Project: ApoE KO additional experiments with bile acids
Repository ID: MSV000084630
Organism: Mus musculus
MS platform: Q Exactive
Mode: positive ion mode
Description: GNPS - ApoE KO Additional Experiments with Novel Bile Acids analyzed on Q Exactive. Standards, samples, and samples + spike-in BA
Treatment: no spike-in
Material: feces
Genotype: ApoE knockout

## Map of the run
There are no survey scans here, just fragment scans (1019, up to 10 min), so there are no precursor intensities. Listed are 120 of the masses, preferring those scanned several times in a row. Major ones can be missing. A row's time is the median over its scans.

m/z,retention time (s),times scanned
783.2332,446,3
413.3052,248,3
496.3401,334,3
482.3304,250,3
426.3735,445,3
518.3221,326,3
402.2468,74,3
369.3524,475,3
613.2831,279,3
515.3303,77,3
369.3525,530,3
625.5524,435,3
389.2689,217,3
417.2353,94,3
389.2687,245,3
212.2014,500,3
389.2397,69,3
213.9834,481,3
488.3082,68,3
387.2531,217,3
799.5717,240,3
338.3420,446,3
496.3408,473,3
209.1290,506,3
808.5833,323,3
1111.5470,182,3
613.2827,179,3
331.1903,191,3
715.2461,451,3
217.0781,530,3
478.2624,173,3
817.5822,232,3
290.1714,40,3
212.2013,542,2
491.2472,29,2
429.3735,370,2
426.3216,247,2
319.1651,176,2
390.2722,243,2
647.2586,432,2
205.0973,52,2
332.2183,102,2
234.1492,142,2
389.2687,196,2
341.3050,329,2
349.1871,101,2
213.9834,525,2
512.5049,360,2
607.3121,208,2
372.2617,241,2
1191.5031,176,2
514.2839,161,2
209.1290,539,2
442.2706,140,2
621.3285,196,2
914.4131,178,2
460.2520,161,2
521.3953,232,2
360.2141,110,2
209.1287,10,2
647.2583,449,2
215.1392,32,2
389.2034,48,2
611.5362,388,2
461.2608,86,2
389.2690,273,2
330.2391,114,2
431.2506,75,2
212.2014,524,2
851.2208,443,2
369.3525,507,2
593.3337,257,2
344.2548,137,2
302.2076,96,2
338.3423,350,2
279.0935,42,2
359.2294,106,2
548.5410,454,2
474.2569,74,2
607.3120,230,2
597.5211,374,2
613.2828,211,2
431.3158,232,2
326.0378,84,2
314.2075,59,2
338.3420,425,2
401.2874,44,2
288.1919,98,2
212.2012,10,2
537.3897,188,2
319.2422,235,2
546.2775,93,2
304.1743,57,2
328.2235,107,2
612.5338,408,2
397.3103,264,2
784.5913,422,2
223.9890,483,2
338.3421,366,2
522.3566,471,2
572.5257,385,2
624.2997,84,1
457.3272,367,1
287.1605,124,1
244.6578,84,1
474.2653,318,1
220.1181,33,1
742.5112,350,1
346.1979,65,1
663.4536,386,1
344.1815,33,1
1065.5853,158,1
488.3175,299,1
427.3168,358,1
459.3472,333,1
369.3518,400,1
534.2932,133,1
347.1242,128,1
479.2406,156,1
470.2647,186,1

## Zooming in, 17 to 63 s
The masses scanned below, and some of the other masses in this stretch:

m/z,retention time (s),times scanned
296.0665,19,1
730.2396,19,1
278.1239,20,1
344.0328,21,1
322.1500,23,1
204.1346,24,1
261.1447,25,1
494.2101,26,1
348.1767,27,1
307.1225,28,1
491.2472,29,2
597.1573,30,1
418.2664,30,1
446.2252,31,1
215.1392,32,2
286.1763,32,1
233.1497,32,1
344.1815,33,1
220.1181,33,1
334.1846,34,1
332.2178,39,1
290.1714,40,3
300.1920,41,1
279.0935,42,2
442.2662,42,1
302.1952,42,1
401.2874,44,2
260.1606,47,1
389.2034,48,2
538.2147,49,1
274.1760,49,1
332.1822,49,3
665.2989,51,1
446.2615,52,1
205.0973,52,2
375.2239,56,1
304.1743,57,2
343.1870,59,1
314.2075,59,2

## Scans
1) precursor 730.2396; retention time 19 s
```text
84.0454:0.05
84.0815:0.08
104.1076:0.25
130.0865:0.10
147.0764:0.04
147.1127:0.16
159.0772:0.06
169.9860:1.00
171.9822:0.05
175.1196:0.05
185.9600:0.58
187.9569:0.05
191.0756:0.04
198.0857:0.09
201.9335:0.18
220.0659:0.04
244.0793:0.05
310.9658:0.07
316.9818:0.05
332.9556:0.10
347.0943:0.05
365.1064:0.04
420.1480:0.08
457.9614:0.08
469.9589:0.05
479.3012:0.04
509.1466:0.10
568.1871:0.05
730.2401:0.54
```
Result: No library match. No confident formula. Small ions: 147.1127 C6H15N2O2+, 130.0865 C6H12NO2+, 104.1076 C5H14NO+, 84.0815 C5H10N+.

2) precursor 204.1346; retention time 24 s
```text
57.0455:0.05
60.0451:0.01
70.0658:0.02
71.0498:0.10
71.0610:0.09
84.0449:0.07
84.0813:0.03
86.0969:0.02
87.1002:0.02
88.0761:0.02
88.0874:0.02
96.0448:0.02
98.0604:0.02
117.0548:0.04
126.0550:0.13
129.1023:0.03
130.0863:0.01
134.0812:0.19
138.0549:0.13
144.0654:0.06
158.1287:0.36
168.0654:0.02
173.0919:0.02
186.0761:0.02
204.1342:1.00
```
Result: Ion formula probably C8H18N3O3+.
Annotated peaks: m/z 57.0455 C2H5N2+ | m/z 60.0451 C2H6NO+ | m/z 70.0658 C4H8N+ | m/z 71.0498 C4H7O+ | m/z 71.0610 C3H7N2+ | m/z 84.0449 C4H6NO+ | m/z 84.0813 C5H10N+ | m/z 86.0969 C5H12N+ | m/z 88.0761 C4H10NO+ | m/z 88.0874 C3H10N3+ | m/z 96.0448 C5H6NO+ | m/z 98.0604 C5H8NO+ | m/z 117.0548 C5H9O3+ | m/z 126.0550 C6H8NO2+ | m/z 129.1023 C6H13N2O+ | m/z 134.0812 C5H12NO3+ | m/z 144.0654 C6H10NO3+ | m/z 158.1287 C7H16N3O+ | m/z 173.0919 C7H13N2O3+ | m/z 204.1342 C8H18N3O3+ precursor

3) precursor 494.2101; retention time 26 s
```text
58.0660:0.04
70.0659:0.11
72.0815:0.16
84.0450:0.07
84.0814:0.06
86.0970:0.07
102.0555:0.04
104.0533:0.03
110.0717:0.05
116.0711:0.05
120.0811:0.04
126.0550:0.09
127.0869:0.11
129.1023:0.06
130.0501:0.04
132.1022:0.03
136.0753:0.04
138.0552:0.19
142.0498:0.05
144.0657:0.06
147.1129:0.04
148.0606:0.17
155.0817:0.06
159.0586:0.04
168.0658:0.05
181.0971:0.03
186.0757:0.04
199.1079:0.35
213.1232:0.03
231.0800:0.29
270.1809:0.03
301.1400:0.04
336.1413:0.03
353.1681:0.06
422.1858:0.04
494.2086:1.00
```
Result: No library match. Ranked ion formulas (unconfirmed): C27H32N3O4S+, score 0.14. Small ions: 168.0658 C8H10NO3+, 155.0817 C7H11N2O2+, 147.1129 C6H15N2O2+, 144.0657 C6H10NO3+, 142.0498 C6H8NO3+, 138.0552 C7H8NO2+, 132.1022 C6H14NO2+, 130.0501 C5H8NO3+, 129.1023 C6H13N2O+, 127.0869 C6H11N2O+, 126.0550 C6H8NO2+, 120.0811 C8H10N+, 116.0711 C5H10NO2+, 102.0555 C4H8NO2+, 86.0970 C5H12N+, 84.0814 C5H10N+, 84.0450 C4H6NO+, 72.0815 C4H10N+, 70.0659 C4H8N+.

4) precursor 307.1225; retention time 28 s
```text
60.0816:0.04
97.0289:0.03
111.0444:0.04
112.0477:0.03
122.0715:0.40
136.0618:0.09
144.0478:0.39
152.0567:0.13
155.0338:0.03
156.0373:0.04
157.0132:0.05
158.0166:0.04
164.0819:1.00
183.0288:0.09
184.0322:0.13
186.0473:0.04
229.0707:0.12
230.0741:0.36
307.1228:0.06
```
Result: Likely formula C14H18N4O2S ([M+H]+, ion C14H19N4O2S+).
Annotated peaks: m/z 111.0444 C6H7O2+ | m/z 122.0715 C6H8N3+ | m/z 144.0478 C6H10NOS+ | m/z 164.0819 C8H10N3O+ | m/z 230.0741 C12H12N3S+ | m/z 307.1228 C14H19N4O2S+ precursor
Structure candidates for C14H19N4O2S [M]+, most likely first: 0.08 CC(=O)OCCc1sc[n+](Cc2cnc(C)nc2N)c1C | 0.05 CC(=O)Nc1ccc(C[n+]2csc(CCO)c2C)c(N)n1 | 0.87 other

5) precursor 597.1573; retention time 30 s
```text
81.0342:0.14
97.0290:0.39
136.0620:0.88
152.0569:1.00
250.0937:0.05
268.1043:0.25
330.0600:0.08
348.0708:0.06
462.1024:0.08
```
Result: [M+H]+ of C20H25N10O10P; a weak lead is Nc1ncnc2c1ncn2C1OC(COP(=O)(O)OC2C(CO)OC(n3cnc4c(N)ncnc43)C2O)C(O)C1O or something close to it.
Annotated peaks: m/z 81.0342 C5H5O+ | m/z 97.0290 C5H5O2+ | m/z 136.0620 C5H6N5+ | m/z 152.0569 C5H6N5O+
Structure candidates for C20H25N10O10P [M+H]+, most likely first: 0.32 Nc1ncnc2c1ncn2C1OC(COP(=O)(O)OC2C(CO)OC(n3cnc4c(N)ncnc43)C2O)C(O)C1O | 0.10 Nc1ncnc2c1ncn2C1OC(COP(=O)(O)OC2C(O)C(CO)OC2n2cnc3c(N)ncnc32)C(O)C1O | 0.04 Nc1ncnc2c1ncn2C1OC(COP(=O)(O)OCC2OC(n3cnc4c(N)ncnc43)C(O)C2O)C(O)C1O | 0.04 COC1OC(n2cnc3c(N)ncnc32)C(O)C1OP(=O)(O)OCC1OC(n2cnc3c(N)ncnc32)C(O)C1O | 0.50 other

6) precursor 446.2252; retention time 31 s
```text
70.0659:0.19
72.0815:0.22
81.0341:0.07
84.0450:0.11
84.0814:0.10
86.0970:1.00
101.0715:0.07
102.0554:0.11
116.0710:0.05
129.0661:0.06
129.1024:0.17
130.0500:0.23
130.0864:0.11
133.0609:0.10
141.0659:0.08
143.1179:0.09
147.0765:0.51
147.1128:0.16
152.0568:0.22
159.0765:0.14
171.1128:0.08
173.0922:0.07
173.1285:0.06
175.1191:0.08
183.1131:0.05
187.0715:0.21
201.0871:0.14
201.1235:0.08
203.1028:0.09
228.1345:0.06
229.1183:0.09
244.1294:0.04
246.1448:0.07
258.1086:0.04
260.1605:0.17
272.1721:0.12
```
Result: Likely formula C18H31N5O8 ([M+H]+, ion C18H32N5O8+).
Annotated peaks: m/z 70.0659 C4H8N+ | m/z 72.0815 C4H10N+ | m/z 81.0341 C5H5O+ | m/z 84.0450 C4H6NO+ | m/z 84.0814 C5H10N+ | m/z 86.0970 C5H12N+ | m/z 101.0715 C4H9N2O+ | m/z 102.0554 C4H8NO2+ | m/z 116.0710 C5H10NO2+ | m/z 129.0661 C5H9N2O2+ | m/z 129.1024 C6H13N2O+ | m/z 130.0500 C5H8NO3+ | m/z 130.0864 C6H12NO2+ | m/z 133.0609 C4H9N2O3+ | m/z 141.0659 C6H9N2O2+ | m/z 143.1179 C7H15N2O+ | m/z 147.0765 C5H11N2O3+ | m/z 147.1128 C6H15N2O2+ | m/z 152.0568 C5H6N5O+ | m/z 159.0765 C6H11N2O3+ | m/z 171.1128 C8H15N2O2+ | m/z 173.0922 C7H13N2O3+ | m/z 173.1285 C8H17N2O2+ | m/z 175.1191 C6H15N4O2+ | m/z 183.1131 C9H15N2O2+ | m/z 187.0715 C7H11N2O4+ | m/z 201.0871 C8H13N2O4+ | m/z 201.1235 C9H17N2O3+ | m/z 203.1028 C8H15N2O4+ | m/z 228.1345 C10H18N3O3+ | m/z 229.1183 C10H17N2O4+ | m/z 244.1294 C10H18N3O4+ | m/z 246.1448 C10H20N3O4+ | m/z 258.1086 C10H16N3O5+ | m/z 260.1605 C11H22N3O4+ | m/z 272.1721 C11H22N5O3+

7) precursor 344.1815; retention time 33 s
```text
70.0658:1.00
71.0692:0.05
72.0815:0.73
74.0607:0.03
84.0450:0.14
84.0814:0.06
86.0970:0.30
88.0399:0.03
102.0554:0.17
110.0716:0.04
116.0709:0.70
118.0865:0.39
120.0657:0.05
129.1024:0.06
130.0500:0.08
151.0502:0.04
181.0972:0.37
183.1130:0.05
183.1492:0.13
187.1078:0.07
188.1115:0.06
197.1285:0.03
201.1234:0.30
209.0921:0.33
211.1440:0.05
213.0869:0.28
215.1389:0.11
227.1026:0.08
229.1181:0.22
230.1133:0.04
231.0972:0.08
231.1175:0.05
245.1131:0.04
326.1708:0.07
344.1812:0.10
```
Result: [M+H]+ of C15H25N3O6; probably Glu-Val-Pro, CC(C)C(NC(=O)C(N)CCC(=O)O)C(=O)N1CCCC1C(=O)O or a near isomer.
Annotated peaks: m/z 70.0658 C4H8N+ | m/z 72.0815 C4H10N+ | m/z 84.0450 C4H6NO+ | m/z 84.0814 C5H10N+ | m/z 86.0970 C5H12N+ | m/z 102.0554 C4H8NO2+ | m/z 116.0709 C5H10NO2+ | m/z 118.0865 C5H12NO2+ | m/z 120.0657 C4H10NO3+ | m/z 129.1024 C6H13N2O+ | m/z 130.0500 C5H8NO3+ | m/z 151.0502 C7H7N2O2+ | m/z 181.0972 C9H13N2O2+ | m/z 183.1130 C9H15N2O2+ | m/z 183.1492 C10H19N2O+ | m/z 187.1078 C8H15N2O3+ | m/z 201.1234 C9H17N2O3+ | m/z 209.0921 C10H13N2O3+ | m/z 211.1440 C11H19N2O2+ | m/z 213.0869 C9H13N2O4+ | m/z 215.1389 C10H19N2O3+ | m/z 227.1026 C10H15N2O4+ | m/z 229.1181 C10H17N2O4+ | m/z 231.0972 C9H15N2O5+ | m/z 245.1131 C10H17N2O5+ | m/z 326.1708 C15H24N3O5+ | m/z 344.1812 C15H26N3O6+ precursor

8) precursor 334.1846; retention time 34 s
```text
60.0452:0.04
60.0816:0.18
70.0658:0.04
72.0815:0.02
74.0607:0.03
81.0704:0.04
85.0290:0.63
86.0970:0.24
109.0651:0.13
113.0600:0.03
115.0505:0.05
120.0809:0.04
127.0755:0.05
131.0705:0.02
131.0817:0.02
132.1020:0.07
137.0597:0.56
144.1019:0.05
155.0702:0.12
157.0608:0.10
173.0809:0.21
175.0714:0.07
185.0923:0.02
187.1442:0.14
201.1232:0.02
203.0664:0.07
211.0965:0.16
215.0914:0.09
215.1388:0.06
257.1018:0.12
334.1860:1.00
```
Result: Likely the lipid CAR 8:1;O3 (C15H27NO7, [M+H]+).
Annotated peaks: m/z 60.0452 C2H6NO+ | m/z 60.0816 C3H10N+ | m/z 70.0658 C4H8N+ | m/z 74.0607 C3H8NO+ | m/z 81.0704 C6H9+ | m/z 85.0290 C4H5O2+ | m/z 86.0970 C5H12N+ | m/z 109.0651 C7H9O+ | m/z 113.0600 C6H9O2+ | m/z 120.0809 C8H10N+ | m/z 127.0755 C7H11O2+ | m/z 132.1020 C6H14NO2+ | m/z 137.0597 C8H9O2+ | m/z 144.1019 C7H14NO2+ | m/z 155.0702 C8H11O3+ | m/z 173.0809 C8H13O4+ | m/z 215.0914 C10H15O5+ | m/z 257.1018 C12H17O6+ | m/z 334.1860 C15H28NO7+ precursor

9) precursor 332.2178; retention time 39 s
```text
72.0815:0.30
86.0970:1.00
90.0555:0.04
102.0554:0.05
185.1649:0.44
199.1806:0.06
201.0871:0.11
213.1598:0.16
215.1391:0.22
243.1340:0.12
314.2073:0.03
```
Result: [M+H]+ of C15H29N3O5; a weak lead is Leu-Val-Thr, CC(C)CC(N)C(=O)NC(C(=O)NC(C(=O)O)C(C)O)C(C)C or something close to it. Class: Polypeptides.
Annotated peaks: m/z 72.0815 C4H10N+ | m/z 86.0970 C5H12N+ | m/z 90.0555 C3H8NO2+ | m/z 102.0554 C4H8NO2+ | m/z 185.1649 C10H21N2O+ | m/z 199.1806 C11H23N2O+ | m/z 201.0871 C8H13N2O4+ | m/z 213.1598 C11H21N2O2+ | m/z 215.1391 C10H19N2O3+ | m/z 243.1340 C11H19N2O4+
Structure candidates for C15H29N3O5 [M+H]+, most likely first: 0.09 Leu-Val-Thr, CC(C)CC(N)C(=O)NC(C(=O)NC(C(=O)O)C(C)O)C(C)C | 0.05 Val-Leu-Thr, CC(C)CC(NC(=O)C(N)C(C)C)C(=O)NC(C(=O)O)C(C)O | 0.04 Ile-Val-Thr, CCC(C)C(N)C(=O)NC(C(=O)NC(C(=O)O)C(C)O)C(C)C | 0.82 other

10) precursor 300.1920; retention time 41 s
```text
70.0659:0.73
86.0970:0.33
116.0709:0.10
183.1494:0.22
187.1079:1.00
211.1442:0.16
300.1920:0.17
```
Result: Likely formula C14H25N3O4 ([M+H]+, ion C14H26N3O4+).
Annotated peaks: m/z 70.0659 C4H8N+ | m/z 86.0970 C5H12N+ | m/z 116.0709 C5H10NO2+ | m/z 183.1494 C10H19N2O+ | m/z 187.1079 C8H15N2O3+ | m/z 211.1442 C11H19N2O2+ | m/z 300.1920 C14H26N3O4+ precursor
Structure candidates for C14H25N3O4 [M+H]+, most likely first: 0.16 Ile-Pro-Ala, CCC(C)C(N)C(=O)N1CCCC1C(=O)NC(C)C(=O)O | 0.11 Leu-Pro-Ala, CC(C)CC(N)C(=O)N1CCCC1C(=O)NC(C)C(=O)O | 0.73 other

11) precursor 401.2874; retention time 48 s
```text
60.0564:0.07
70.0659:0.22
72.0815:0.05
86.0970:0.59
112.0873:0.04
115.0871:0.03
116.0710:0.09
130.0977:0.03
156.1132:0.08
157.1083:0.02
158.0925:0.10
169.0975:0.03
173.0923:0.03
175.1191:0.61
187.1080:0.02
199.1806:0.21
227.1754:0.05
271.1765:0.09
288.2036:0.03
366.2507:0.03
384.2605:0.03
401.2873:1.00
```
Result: isoleucylleucylarginine, CCC(C)C(N)C(=O)NC(CC(C)C)C(=O)NC(CCCN=C(N)N)C(=O)O or a close isomer (C18H36N6O4, [M+H]+).
Annotated peaks: m/z 70.0659 C4H8N+ | m/z 72.0815 C4H10N+ | m/z 86.0970 C5H12N+ | m/z 112.0873 C5H10N3+ | m/z 115.0871 C5H11N2O+ | m/z 116.0710 C5H10NO2+ | m/z 130.0977 C5H12N3O+ | m/z 156.1132 C7H14N3O+ | m/z 158.0925 C6H12N3O2+ | m/z 169.0975 C8H13N2O2+ | m/z 173.0923 C7H13N2O3+ | m/z 175.1191 C6H15N4O2+ | m/z 199.1806 C11H23N2O+ | m/z 227.1754 C12H23N2O2+ | m/z 271.1765 C12H23N4O3+ | m/z 288.2036 C12H26N5O3+ | m/z 366.2507 C18H32N5O3+ | m/z 384.2605 C18H34N5O4+ | m/z 401.2873 C18H37N6O4+ precursor

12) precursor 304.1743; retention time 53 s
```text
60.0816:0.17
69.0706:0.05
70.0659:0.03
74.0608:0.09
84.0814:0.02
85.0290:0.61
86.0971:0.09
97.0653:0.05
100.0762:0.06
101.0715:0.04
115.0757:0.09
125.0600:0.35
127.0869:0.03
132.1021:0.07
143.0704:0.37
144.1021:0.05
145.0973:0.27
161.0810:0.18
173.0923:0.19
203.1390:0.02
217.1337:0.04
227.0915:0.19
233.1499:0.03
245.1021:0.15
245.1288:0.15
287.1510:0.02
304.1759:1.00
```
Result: Lipid: CAR 7:1;O2 (C14H25NO6, [M+H]+).
Annotated peaks: m/z 60.0816 C3H10N+ | m/z 69.0706 C5H9+ | m/z 70.0659 C4H8N+ | m/z 74.0608 C3H8NO+ | m/z 85.0290 C4H5O2+ | m/z 86.0971 C5H12N+ | m/z 97.0653 C6H9O+ | m/z 100.0762 C5H10NO+ | m/z 115.0757 C6H11O2+ | m/z 125.0600 C7H9O2+ | m/z 132.1021 C6H14NO2+ | m/z 143.0704 C7H11O3+ | m/z 144.1021 C7H14NO2+ | m/z 161.0810 C7H13O4+ | m/z 227.0915 C11H15O5+ | m/z 245.1021 C11H17O6+ | m/z 304.1759 C14H26NO6+ precursor

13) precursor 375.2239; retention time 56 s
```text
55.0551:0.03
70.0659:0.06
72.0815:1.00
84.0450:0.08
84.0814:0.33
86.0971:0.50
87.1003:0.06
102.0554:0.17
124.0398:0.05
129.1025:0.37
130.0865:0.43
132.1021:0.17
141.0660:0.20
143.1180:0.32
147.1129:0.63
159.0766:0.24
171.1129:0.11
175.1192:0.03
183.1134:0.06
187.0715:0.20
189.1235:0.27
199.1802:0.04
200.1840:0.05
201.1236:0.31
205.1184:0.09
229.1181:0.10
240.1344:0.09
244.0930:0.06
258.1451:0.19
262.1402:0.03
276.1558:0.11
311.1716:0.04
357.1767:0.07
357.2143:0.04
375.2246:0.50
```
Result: Ion formula probably C16H31N4O6+. This spectrum alone may not be enough to confirm it.
Annotated peaks: m/z 70.0659 C4H8N+ | m/z 72.0815 C4H10N+ | m/z 84.0450 C4H6NO+ | m/z 84.0814 C5H10N+ | m/z 86.0971 C5H12N+ | m/z 102.0554 C4H8NO2+ | m/z 124.0398 C6H6NO2+ | m/z 129.1025 C6H13N2O+ | m/z 130.0865 C6H12NO2+ | m/z 132.1021 C6H14NO2+ | m/z 141.0660 C6H9N2O2+ | m/z 143.1180 C7H15N2O+ | m/z 147.1129 C6H15N2O2+ | m/z 159.0766 C6H11N2O3+ | m/z 171.1129 C8H15N2O2+ | m/z 183.1134 C9H15N2O2+ | m/z 187.0715 C7H11N2O4+ | m/z 189.1235 C8H17N2O3+ | m/z 199.1802 C11H23N2O+ | m/z 201.1236 C9H17N2O3+ | m/z 205.1184 C8H17N2O4+ | m/z 229.1181 C10H17N2O4+ | m/z 240.1344 C11H18N3O3+ | m/z 244.0930 C9H14N3O5+ | m/z 258.1451 C11H20N3O4+ | m/z 276.1558 C11H22N3O5+ | m/z 311.1716 C14H23N4O4+ | m/z 375.2246 C16H31N4O6+ precursor

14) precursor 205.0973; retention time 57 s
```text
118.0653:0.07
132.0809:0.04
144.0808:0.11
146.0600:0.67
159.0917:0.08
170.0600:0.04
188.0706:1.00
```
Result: Level 2: Tryptophan | C11H12N2O2 | [M+H]+ | NC(Cc1c[nH]c2ccccc12)C(=O)O The spectrum does not separate it from O=C(O)CNCc1c[nH]c2ccccc12.
Annotated peaks: m/z 118.0653 C8H8N+ | m/z 132.0809 C9H10N+ | m/z 144.0808 C10H10N+ | m/z 146.0600 C9H8NO+ | m/z 159.0917 C10H11N2+ | m/z 170.0600 C11H8NO+ | m/z 188.0706 C11H10NO2+

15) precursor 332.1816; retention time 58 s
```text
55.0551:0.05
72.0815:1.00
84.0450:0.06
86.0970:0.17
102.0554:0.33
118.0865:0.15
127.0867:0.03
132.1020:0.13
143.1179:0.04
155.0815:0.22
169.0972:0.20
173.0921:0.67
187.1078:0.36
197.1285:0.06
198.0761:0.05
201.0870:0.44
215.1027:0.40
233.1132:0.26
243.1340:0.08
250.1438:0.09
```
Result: Likely formula C14H25N3O6 ([M+H]+, ion C14H26N3O6+).
Annotated peaks: m/z 55.0551 C4H7+ | m/z 72.0815 C4H10N+ | m/z 84.0450 C4H6NO+ | m/z 86.0970 C5H12N+ | m/z 102.0554 C4H8NO2+ | m/z 118.0865 C5H12NO2+ | m/z 132.1020 C6H14NO2+ | m/z 155.0815 C7H11N2O2+ | m/z 169.0972 C8H13N2O2+ | m/z 173.0921 C7H13N2O3+ | m/z 187.1078 C8H15N2O3+ | m/z 197.1285 C10H17N2O2+ | m/z 198.0761 C9H12NO4+ | m/z 201.0870 C8H13N2O4+ | m/z 215.1027 C9H15N2O4+ | m/z 233.1132 C9H17N2O5+ | m/z 243.1340 C11H19N2O4+

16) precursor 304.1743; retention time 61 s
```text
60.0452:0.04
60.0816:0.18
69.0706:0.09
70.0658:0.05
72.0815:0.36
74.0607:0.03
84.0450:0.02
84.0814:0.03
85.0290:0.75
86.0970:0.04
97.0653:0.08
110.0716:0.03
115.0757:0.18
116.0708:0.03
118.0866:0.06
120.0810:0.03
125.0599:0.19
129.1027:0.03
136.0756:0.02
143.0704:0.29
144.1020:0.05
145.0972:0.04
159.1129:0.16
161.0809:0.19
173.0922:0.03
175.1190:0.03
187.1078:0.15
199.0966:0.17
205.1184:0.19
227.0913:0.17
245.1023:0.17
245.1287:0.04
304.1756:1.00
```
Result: Level 3: CAR 7:1;O2 | C14H25NO6 | [M+H]+.
Annotated peaks: m/z 60.0452 C2H6NO+ | m/z 60.0816 C3H10N+ | m/z 69.0706 C5H9+ | m/z 70.0658 C4H8N+ | m/z 72.0815 C4H10N+ | m/z 85.0290 C4H5O2+ | m/z 86.0970 C5H12N+ | m/z 97.0653 C6H9O+ | m/z 115.0757 C6H11O2+ | m/z 116.0708 C5H10NO2+ | m/z 118.0866 C5H12NO2+ | m/z 125.0599 C7H9O2+ | m/z 143.0704 C7H11O3+ | m/z 144.1020 C7H14NO2+ | m/z 161.0809 C7H13O4+ | m/z 199.0966 C10H15O4+ | m/z 227.0913 C11H15O5+ | m/z 245.1023 C11H17O6+ | m/z 304.1756 C14H26NO6+ precursor

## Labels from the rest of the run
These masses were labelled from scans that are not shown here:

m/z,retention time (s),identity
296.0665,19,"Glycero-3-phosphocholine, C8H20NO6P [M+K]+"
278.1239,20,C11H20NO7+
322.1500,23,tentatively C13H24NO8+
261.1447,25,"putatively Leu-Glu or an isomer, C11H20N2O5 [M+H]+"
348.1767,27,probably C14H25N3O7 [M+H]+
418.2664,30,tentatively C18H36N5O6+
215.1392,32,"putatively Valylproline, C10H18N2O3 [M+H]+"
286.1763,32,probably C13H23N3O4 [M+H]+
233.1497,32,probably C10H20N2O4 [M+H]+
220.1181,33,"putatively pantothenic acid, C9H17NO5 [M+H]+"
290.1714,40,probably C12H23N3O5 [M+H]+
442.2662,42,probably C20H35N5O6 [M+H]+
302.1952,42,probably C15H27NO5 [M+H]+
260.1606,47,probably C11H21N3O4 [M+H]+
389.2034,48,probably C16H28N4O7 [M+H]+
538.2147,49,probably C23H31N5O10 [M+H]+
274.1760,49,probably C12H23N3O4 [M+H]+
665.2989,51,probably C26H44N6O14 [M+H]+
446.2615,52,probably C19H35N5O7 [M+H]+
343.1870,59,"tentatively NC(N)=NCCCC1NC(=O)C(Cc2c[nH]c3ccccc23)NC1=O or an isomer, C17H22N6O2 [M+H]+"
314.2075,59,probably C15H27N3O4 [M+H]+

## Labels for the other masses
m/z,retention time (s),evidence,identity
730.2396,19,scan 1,not assigned
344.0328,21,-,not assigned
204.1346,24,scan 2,tentatively C8H18N3O3+
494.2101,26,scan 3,not assigned
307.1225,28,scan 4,probably C14H18N4O2S [M+H]+
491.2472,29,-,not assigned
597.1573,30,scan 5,"tentatively Nc1ncnc2c1ncn2C1OC(COP(=O)(O)OC2C(CO)OC(n3cnc4c(N)ncnc43)C2O)C(O)C1O or an isomer, C20H25N10O10P [M+H]+"
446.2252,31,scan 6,probably C18H31N5O8 [M+H]+
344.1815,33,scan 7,"likely Glu-Val-Pro or an isomer, C15H25N3O6 [M+H]+"
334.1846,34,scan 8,"likely CAR 8:1;O3, C15H27NO7 [M+H]+"
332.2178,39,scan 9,"tentatively Leu-Val-Thr or an isomer, C15H29N3O5 [M+H]+"
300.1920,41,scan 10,probably C14H25N3O4 [M+H]+
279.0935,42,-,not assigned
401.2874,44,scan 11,"isoleucylleucylarginine or an isomer, C18H36N6O4 [M+H]+"
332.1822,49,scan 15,probably C14H25N3O6 [M+H]+
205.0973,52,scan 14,"putatively Tryptophan or an isomer, C11H12N2O2 [M+H]+"
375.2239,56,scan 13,tentatively C16H31N4O6+
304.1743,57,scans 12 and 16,"CAR 7:1;O2, C14H25NO6 [M+H]+"